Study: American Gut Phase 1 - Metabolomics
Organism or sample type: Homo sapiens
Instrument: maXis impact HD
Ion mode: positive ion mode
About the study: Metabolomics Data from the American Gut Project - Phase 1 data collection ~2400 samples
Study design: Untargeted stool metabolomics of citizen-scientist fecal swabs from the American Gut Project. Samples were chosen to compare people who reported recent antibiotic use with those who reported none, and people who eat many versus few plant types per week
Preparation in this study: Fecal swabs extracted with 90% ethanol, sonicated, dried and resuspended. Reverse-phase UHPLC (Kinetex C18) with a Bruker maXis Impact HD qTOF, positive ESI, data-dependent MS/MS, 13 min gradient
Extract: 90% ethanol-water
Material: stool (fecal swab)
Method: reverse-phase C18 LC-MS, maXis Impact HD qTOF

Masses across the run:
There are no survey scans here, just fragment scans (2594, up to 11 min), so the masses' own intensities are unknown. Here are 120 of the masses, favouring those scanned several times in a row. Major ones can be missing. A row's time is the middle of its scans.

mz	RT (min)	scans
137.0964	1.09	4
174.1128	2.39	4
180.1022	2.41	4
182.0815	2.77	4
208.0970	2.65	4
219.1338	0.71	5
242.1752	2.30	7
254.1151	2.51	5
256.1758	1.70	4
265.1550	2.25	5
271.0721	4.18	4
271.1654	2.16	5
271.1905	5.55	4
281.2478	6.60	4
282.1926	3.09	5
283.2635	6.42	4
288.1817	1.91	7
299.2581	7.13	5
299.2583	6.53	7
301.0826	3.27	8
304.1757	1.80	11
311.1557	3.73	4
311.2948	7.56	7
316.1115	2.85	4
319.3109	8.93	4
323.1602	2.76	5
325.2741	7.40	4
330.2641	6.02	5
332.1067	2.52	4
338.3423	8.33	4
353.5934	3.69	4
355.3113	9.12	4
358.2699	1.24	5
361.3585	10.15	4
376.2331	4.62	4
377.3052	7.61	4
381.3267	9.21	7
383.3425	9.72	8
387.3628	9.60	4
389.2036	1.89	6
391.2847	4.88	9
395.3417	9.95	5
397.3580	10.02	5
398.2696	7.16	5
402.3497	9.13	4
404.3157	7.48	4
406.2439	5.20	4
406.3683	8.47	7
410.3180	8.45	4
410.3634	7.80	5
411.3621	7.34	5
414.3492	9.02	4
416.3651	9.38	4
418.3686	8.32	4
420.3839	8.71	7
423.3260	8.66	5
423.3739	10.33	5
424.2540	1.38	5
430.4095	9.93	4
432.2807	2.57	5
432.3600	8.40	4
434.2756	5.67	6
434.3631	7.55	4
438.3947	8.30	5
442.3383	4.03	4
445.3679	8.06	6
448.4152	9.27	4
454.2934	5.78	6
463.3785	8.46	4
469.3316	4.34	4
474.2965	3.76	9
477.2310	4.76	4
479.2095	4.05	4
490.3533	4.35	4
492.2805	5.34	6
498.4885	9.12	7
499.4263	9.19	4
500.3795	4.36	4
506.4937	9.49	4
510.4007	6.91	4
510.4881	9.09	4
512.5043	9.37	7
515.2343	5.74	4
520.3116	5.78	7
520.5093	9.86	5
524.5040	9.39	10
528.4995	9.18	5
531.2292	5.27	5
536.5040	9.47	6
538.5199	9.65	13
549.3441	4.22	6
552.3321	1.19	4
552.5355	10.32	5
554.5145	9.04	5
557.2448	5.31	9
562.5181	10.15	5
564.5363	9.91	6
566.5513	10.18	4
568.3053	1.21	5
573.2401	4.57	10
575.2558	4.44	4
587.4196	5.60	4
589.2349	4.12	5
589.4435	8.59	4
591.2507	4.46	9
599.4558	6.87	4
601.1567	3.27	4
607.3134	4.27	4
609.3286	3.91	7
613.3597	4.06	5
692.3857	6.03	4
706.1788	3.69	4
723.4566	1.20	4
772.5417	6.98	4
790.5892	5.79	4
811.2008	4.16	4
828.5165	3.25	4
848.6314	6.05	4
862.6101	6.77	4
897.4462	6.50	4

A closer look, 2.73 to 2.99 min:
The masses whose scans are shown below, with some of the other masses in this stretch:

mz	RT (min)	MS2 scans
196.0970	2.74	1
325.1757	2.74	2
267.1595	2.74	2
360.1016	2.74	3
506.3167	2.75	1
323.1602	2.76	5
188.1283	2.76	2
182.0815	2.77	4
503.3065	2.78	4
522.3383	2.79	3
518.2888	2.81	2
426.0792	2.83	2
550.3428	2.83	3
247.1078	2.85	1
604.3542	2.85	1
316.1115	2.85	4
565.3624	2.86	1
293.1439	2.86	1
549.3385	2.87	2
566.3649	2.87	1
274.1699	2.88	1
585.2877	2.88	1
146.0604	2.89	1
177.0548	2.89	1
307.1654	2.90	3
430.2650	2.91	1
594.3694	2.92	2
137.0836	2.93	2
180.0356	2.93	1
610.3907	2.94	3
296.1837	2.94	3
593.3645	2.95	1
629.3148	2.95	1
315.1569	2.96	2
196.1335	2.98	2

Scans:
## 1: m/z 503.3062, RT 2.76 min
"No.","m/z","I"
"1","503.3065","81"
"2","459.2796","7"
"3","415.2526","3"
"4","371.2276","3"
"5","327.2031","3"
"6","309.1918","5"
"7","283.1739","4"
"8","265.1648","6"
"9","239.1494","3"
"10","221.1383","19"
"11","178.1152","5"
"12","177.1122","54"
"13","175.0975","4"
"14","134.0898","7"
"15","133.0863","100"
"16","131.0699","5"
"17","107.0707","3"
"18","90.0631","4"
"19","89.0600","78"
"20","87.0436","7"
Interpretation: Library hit: undecaethylene glycol; C22H46O12; [M+H]+; OCCOCCOCCOCCOCCOCCOCCOCCOCCOCCOCCO. Belongs to Organooxygen compounds.
Peak assignments:
- 87.0436 C4H7O2+
- 89.0600 C4H9O2+ from *CCOCCO
- 107.0707 C4H11O3+ from *OCCOCCO
- 131.0699 C6H11O3+
- 133.0863 C6H13O3+ from *CCOCCOCCO
- 175.0975 C8H15O4+
- 177.1122 C8H17O4+ from *CCOCCOCCOCCO
- 221.1383 C10H21O5+ from *CCOCCOCCOCCOCCO
- 239.1494 C10H23O6+ from *OCCOCCOCCOCCOCCO
- 265.1648 C12H25O6+ from *CCOCCOCCOCCOCCOCCO
- 503.3065 C22H47O12+ (precursor)

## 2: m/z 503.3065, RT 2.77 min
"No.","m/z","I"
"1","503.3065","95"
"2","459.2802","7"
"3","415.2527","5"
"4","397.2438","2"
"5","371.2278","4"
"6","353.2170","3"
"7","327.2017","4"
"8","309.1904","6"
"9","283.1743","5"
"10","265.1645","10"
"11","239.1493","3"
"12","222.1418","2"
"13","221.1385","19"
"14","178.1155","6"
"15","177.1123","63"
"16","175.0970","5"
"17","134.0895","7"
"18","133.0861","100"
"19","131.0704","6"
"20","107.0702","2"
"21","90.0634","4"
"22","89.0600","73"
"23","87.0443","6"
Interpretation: Neutral formula C22H46O12 ([M+H]+); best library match undecaethylene glycol, SMILES OCCOCCOCCOCCOCCOCCOCCOCCOCCOCCOCCO. A positional isomer or stereoisomer could give the same spectrum. Compound class: Organic oxygen compounds / Organooxygen compounds.
Peak assignments:
- 87.0443 C4H7O2+
- 89.0600 C4H9O2+ from *CCOCCO
- 107.0702 C4H11O3+ from *OCCOCCO
- 131.0704 C6H11O3+
- 133.0861 C6H13O3+ from *CCOCCOCCO
- 175.0970 C8H15O4+
- 177.1123 C8H17O4+ from *CCOCCOCCOCCO
- 221.1385 C10H21O5+ from *CCOCCOCCOCCOCCO
- 239.1493 C10H23O6+ from *OCCOCCOCCOCCOCCO
- 265.1645 C12H25O6+ from *CCOCCOCCOCCOCCOCCO
- 327.2017 C14H31O8+ from *OCCOCCOCCOCCOCCOCCOCCO
- 503.3065 C22H47O12+ (precursor)

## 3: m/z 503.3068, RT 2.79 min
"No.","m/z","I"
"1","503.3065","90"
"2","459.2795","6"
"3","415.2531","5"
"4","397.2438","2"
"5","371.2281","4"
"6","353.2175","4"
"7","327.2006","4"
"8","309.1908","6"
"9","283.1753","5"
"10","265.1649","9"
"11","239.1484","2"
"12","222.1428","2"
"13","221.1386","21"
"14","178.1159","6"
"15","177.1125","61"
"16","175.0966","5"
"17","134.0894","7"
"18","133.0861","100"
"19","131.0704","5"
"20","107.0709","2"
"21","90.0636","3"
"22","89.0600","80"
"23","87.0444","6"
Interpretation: undecaethylene glycol, C22H46O12, [M+H]+, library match (level 2). SMILES OCCOCCOCCOCCOCCOCCOCCOCCOCCOCCOCCO.
Peak assignments:
- 87.0444 C4H7O2+
- 89.0600 C4H9O2+ from *CCOCCO
- 107.0709 C4H11O3+ from *OCCOCCO
- 131.0704 C6H11O3+
- 133.0861 C6H13O3+ from *CCOCCOCCO
- 175.0966 C8H15O4+
- 177.1125 C8H17O4+ from *CCOCCOCCOCCO
- 221.1386 C10H21O5+ from *CCOCCOCCOCCOCCO
- 239.1484 C10H23O6+ from *OCCOCCOCCOCCOCCO
- 265.1649 C12H25O6+ from *CCOCCOCCOCCOCCOCCO
- 283.1753 C12H27O7+ from *OCCOCCOCCOCCOCCOCCO
- 327.2006 C14H31O8+ from *OCCOCCOCCOCCOCCOCCOCCO
- 503.3065 C22H47O12+ (precursor)

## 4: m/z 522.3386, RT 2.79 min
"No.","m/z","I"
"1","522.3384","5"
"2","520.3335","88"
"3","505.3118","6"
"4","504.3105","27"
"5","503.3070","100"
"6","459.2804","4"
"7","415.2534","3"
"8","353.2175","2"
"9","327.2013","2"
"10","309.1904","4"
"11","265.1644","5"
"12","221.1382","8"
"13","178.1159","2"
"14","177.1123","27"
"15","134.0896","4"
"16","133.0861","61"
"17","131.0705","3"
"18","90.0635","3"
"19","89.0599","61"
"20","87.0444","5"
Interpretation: Fragments with one fitting formula: 133.0861 C6H13O3+, 89.0599 C4H9O2+. No formula scored well. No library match.

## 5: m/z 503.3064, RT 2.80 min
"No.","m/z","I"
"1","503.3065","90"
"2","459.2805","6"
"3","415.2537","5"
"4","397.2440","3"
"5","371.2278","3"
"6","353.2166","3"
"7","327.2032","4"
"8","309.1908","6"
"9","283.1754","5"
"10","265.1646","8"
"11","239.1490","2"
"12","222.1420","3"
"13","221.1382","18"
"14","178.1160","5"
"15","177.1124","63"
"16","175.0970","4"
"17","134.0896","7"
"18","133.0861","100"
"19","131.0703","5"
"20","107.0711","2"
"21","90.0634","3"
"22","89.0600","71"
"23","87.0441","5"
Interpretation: Neutral formula C22H46O12 ([M+H]+); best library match undecaethylene glycol, SMILES C(COCCOCCOCCOCCOCCOCCOCCO)OCCOCCOCCO. A positional isomer or stereoisomer could give the same spectrum.
Peak assignments:
- 87.0441 C4H7O2+
- 89.0600 C4H9O2+ from *CCOCCO
- 107.0711 C4H11O3+ from *OCCOCCO
- 131.0703 C6H11O3+
- 133.0861 C6H13O3+ from *CCOCCOCCO
- 175.0970 C8H15O4+
- 177.1124 C8H17O4+ from *CCOCCOCCOCCO
- 221.1382 C10H21O5+ from *CCOCCOCCOCCOCCO
- 239.1490 C10H23O6+ from *OCCOCCOCCOCCOCCO
- 265.1646 C12H25O6+ from *CCOCCOCCOCCOCCOCCO
- 283.1754 C12H27O7+ from *OCCOCCOCCOCCOCCOCCO
- 459.2805 C20H43O11+ loss of C2H4O
- 503.3065 C22H47O12+ (precursor)

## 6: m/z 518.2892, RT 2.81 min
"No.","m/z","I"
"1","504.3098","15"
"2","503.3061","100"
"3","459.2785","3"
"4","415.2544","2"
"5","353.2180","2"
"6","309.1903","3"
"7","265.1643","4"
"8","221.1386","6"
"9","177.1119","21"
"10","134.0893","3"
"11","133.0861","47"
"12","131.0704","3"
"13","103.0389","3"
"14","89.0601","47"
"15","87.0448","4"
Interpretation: Fragments with one fitting formula: 133.0861 C6H13O3+, 89.0601 C4H9O2+. No formula scored well. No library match.

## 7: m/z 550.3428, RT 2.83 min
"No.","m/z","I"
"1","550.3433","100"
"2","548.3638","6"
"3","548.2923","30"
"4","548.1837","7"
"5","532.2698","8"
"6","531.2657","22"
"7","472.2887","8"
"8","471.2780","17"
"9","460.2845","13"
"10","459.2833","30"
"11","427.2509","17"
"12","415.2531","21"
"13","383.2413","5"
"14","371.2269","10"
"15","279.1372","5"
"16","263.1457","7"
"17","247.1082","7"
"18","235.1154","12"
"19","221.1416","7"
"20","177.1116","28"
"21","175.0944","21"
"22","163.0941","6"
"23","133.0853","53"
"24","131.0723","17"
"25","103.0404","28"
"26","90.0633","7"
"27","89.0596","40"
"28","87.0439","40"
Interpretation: Best ion formula, uncertain: C23H52NO13+. A better scan would help confirm this. Confidence 0.73.
Peak assignments:
- 87.0439 C4H7O2+
- 89.0596 C4H9O2+
- 133.0853 C6H13O3+
- 177.1116 C8H17O4+
- 221.1416 C13H19NO2+•
- 371.2269 C16H35O9+ loss of C7H17NO4
- 415.2531 C18H39O10+ loss of C5H13NO3
- 459.2833 C23H41NO8+•
- 550.3433 C23H52NO13+ (precursor)

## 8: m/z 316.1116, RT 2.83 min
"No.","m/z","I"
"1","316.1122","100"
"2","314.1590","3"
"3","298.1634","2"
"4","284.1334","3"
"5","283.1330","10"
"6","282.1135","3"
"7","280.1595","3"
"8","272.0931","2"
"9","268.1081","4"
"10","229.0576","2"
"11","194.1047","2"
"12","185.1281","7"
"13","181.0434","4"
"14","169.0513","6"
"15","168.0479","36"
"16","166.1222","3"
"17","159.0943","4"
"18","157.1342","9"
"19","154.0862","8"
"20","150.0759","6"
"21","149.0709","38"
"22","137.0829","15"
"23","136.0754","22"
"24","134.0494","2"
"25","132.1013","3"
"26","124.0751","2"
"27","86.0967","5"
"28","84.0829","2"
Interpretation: Likely Omeprazole 4-desmethylthioether, COc1ccc2nc(SCc3[nH]cc(C)c(=O)c3C)[nH]c2c1 (C16H17N3O2S, [M+H]+). Confidence 0.89. Likely class: Benzimidazoles.
Peak assignments:
- 86.0967 C5H12N+
- 124.0751 C7H10NO+ from *c1[nH]cc(C)c(=O)c1C
- 136.0754 C8H10NO+ from *Cc1[nH]cc(C)c(=O)c1C
- 137.0829 C8H11NO+•
- 149.0709 C8H9N2O+ from *c1nc2ccc(OC)cc2[nH]1
- 154.0862 C8H12NO2+ loss of C8H6N2S
- 168.0479 C8H10NOS+ from *SCc1[nH]cc(C)c(=O)c1C
- 181.0434 C8H9N2OS+ from *Sc1nc2ccc(OC)cc2[nH]1
- 268.1081 C15H14N3O2+ loss of CH4S
- 316.1122 C16H18N3O2S+ (precursor)
Ranked candidates for C16H17N3O2S [M+H]+:
- 89% Omeprazole 4-desmethylthioether, COc1ccc2nc(SCc3[nH]cc(C)c(=O)c3C)[nH]c2c1
- 11% something else

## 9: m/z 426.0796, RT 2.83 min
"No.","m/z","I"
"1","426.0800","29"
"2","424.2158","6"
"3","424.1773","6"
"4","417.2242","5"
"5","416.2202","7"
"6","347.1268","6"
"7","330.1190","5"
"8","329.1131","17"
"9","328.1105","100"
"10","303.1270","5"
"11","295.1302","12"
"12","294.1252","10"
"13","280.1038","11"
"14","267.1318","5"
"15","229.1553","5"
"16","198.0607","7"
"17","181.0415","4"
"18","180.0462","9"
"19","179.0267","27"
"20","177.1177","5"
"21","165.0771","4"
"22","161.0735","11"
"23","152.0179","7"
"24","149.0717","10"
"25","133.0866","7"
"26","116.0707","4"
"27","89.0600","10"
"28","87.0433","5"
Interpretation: The ion is C17H20N3O6S2+. A better scan would help confirm this.

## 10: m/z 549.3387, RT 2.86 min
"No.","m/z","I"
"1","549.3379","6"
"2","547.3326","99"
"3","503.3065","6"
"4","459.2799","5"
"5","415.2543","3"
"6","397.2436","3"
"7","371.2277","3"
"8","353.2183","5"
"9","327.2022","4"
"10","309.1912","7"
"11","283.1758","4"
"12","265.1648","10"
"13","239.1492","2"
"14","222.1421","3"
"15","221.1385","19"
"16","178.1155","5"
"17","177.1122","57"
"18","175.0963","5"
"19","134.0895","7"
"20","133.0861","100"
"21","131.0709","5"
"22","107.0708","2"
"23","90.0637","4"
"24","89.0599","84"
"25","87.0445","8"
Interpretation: Fragments with one fitting formula: 133.0861 C6H13O3+, 131.0709 C6H11O3+, 89.0599 C4H9O2+, 87.0445 C4H7O2+. No formula scored well. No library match.

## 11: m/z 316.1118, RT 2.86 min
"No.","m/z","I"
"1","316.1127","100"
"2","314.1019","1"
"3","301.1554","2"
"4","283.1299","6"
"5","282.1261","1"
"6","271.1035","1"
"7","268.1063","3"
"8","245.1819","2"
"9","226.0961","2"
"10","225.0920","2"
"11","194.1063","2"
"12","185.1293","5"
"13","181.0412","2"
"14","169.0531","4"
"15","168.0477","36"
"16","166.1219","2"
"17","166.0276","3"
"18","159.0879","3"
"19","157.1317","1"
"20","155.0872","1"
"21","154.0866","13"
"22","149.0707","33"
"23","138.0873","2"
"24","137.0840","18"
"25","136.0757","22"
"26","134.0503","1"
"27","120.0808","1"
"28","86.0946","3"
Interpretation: Likely Omeprazole 4-desmethylthioether, COc1ccc2nc(SCc3[nH]cc(C)c(=O)c3C)[nH]c2c1 (C16H17N3O2S, [M+H]+). Confidence 0.90. Likely class: Benzimidazoles.
Peak assignments:
- 120.0808 C8H10N+ loss of C8H8N2O2S
- 136.0757 C8H10NO+ from *Cc1[nH]cc(C)c(=O)c1C
- 137.0840 C8H11NO+•
- 149.0707 C8H9N2O+ from *c1nc2ccc(OC)cc2[nH]1
- 154.0866 C8H12NO2+ loss of C8H6N2S
- 168.0477 C8H10NOS+ from *SCc1[nH]cc(C)c(=O)c1C
- 225.0920 C15H13O2+ loss of CH5N3S
- 316.1127 C16H18N3O2S+ (precursor)
Ranked candidates for C16H17N3O2S [M+H]+:
- 90% Omeprazole 4-desmethylthioether, COc1ccc2nc(SCc3[nH]cc(C)c(=O)c3C)[nH]c2c1
- 10% something else

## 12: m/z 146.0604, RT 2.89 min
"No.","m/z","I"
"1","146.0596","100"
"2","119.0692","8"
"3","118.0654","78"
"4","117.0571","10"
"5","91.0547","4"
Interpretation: The ion is C9H8NO+. Confidence 1.00.
Peak assignments:
- 91.0547 C7H7+ loss of C2HNO
- 117.0571 C8H7N+•
- 118.0654 C8H8N+ loss of CO
- 146.0596 C9H8NO+ (precursor)

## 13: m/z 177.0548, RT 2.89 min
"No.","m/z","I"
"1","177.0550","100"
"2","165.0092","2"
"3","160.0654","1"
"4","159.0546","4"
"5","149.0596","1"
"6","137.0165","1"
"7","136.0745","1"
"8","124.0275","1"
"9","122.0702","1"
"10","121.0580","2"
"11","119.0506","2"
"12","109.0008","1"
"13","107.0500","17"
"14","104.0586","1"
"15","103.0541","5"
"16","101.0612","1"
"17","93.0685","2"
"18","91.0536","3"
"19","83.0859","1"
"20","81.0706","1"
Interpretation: Likely formula C10H8O3 ([M+H]+, ion C10H9O3+). Confidence 0.91.
Peak assignments:
- 91.0536 C7H7+ loss of C3H2O3
- 103.0541 C8H7+ loss of C2H2O3
- 107.0500 C7H7O+ loss of C3H2O2
- 149.0596 C9H9O2+ loss of CO
- 177.0550 C10H9O3+ (precursor)
Ranked candidates for C10H8O3 [M+H]+:
- 16% 7-hydroxy-2-(hydroxymethylidene)-3H-inden-1-one, O=C1C(=CO)Cc2cccc(O)c21
- 3% 4-(1,3-dioxol-2-yl)benzaldehyde, O=Cc1ccc(C2OC=CO2)cc1
- 81% something else

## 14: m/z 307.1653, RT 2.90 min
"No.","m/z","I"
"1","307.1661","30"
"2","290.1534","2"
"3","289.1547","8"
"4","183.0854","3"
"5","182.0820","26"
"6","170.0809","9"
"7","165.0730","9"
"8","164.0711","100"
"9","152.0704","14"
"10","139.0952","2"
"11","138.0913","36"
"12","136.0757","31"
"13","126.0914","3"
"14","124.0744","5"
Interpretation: The ion is C16H23N2O4+. Confidence 0.99.
Peak assignments:
- 136.0757 C8H10NO+ loss of C8H13NO3
- 138.0913 C8H12NO+ loss of C8H11NO3
- 152.0704 C8H10NO2+ loss of C8H13NO2
- 164.0711 C9H10NO2+ loss of C7H13NO2
- 170.0809 C8H12NO3+ loss of C8H11NO
- 182.0820 C9H12NO3+ loss of C7H11NO
- 289.1547 C16H21N2O3+ loss of H2O
- 307.1661 C16H23N2O4+ (precursor)

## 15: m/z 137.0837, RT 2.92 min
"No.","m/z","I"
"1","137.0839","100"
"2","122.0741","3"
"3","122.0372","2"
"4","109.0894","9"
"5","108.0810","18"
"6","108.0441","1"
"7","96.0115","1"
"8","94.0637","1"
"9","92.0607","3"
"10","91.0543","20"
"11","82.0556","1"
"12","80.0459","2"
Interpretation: Losses from the precursor: CO to 109.0894. Fragments with one fitting formula: 108.0810 C7H10N+, 108.0441 C6H6NO+, 91.0543 C7H7+. No formula scored well. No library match.

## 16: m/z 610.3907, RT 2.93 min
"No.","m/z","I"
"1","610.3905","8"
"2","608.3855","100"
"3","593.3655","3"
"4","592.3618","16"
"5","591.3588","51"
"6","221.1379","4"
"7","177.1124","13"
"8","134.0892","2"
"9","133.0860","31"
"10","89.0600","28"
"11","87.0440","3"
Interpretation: Fragments with one fitting formula: 133.0860 C6H13O3+, 89.0600 C4H9O2+. No formula scored well. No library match.

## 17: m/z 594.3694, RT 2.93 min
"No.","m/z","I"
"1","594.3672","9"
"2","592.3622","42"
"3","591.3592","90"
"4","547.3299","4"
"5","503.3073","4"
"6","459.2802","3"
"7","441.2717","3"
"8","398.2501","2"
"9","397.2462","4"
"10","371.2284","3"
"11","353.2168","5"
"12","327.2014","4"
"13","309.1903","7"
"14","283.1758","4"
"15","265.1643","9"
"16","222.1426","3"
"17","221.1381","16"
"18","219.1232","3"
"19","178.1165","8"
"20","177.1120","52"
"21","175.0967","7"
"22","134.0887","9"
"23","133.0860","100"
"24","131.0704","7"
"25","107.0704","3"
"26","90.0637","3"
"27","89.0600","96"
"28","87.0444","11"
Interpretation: Likely formula C25H52O14 ([M+NH4]+, ion C25H56NO14+). Confidence 0.89.
Peak assignments:
- 87.0444 C4H7O2+
- 89.0600 C4H9O2+
- 131.0704 C6H11O3+
- 133.0860 C6H13O3+
- 175.0967 C8H15O4+
- 177.1120 C8H17O4+
- 221.1381 C10H21O5+
- 265.1643 C12H25O6+
- 309.1903 C14H29O7+
Ranked candidates for C25H52O14 [M+NH4]+:
- 8% OCCOCCOCCOCCOCCOCCOCCOCCOCCOCCOCCOCCOCO (in silico)
- 5% OCCOCCOCCOCCOCCOCCOCCOCCOCCOCCOCCOCC(O)CO (in silico)
- 87% something else

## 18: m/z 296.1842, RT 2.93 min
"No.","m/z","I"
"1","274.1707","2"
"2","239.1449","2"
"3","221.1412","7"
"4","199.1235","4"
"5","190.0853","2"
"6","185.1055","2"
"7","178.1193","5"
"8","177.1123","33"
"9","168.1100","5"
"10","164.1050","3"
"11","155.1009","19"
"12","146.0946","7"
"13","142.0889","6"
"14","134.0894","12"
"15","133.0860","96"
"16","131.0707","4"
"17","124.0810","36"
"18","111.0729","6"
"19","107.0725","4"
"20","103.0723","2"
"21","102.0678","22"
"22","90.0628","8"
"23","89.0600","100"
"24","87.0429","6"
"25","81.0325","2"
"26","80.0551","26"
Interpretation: Fragments with one fitting formula: 133.0860 C6H13O3+, 89.0600 C4H9O2+. No formula scored well. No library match.

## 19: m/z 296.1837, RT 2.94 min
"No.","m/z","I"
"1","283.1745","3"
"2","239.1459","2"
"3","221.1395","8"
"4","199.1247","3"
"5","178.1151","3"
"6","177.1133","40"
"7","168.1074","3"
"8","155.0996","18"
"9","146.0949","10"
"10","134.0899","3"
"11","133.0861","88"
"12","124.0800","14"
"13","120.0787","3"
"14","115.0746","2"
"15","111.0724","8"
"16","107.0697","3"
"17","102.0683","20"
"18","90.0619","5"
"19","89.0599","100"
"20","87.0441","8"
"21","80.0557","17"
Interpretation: Fragments with one fitting formula: 133.0861 C6H13O3+, 89.0599 C4H9O2+, 87.0441 C4H7O2+. No formula scored well. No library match.

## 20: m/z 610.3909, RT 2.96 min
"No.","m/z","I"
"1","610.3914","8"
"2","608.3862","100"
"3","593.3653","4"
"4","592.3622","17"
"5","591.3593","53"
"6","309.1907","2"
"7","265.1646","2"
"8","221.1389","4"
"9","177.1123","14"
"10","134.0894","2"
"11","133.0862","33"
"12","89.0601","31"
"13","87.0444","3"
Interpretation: Fragments with one fitting formula: 133.0862 C6H13O3+, 89.0601 C4H9O2+. No formula scored well. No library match.

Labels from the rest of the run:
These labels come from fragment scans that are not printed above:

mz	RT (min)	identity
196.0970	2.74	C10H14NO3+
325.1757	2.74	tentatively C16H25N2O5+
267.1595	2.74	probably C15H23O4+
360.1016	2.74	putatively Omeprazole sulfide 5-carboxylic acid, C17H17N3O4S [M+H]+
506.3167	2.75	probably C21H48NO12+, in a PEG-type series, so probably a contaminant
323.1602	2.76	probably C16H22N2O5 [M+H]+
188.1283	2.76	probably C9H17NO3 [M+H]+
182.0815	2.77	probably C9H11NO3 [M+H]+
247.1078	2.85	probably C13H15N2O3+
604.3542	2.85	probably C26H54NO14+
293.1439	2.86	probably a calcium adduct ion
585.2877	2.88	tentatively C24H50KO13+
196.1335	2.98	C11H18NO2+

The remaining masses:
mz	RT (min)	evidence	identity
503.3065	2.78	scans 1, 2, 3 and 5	putatively undecaethylene glycol, C22H46O12 [M+H]+, usually a lab contaminant
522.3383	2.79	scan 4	unknown
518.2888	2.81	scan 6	unknown
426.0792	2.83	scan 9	probably C17H20N3O6S2+
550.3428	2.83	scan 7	tentatively C23H52NO13+, in a PEG-type series, so probably a contaminant
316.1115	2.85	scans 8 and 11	likely Omeprazole 4-desmethylthioether, C16H17N3O2S [M+H]+
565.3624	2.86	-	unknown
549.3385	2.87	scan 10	unknown
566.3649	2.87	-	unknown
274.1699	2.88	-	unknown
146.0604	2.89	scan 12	C9H8NO+
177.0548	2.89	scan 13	probably C10H8O3 [M+H]+
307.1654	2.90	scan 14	C16H23N2O4+
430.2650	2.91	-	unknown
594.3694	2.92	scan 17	probably C25H52O14 [M+NH4]+, in a PEG-type series, so probably a contaminant
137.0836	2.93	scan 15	unknown
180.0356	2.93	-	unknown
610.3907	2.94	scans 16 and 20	unknown
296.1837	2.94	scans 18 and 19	unknown
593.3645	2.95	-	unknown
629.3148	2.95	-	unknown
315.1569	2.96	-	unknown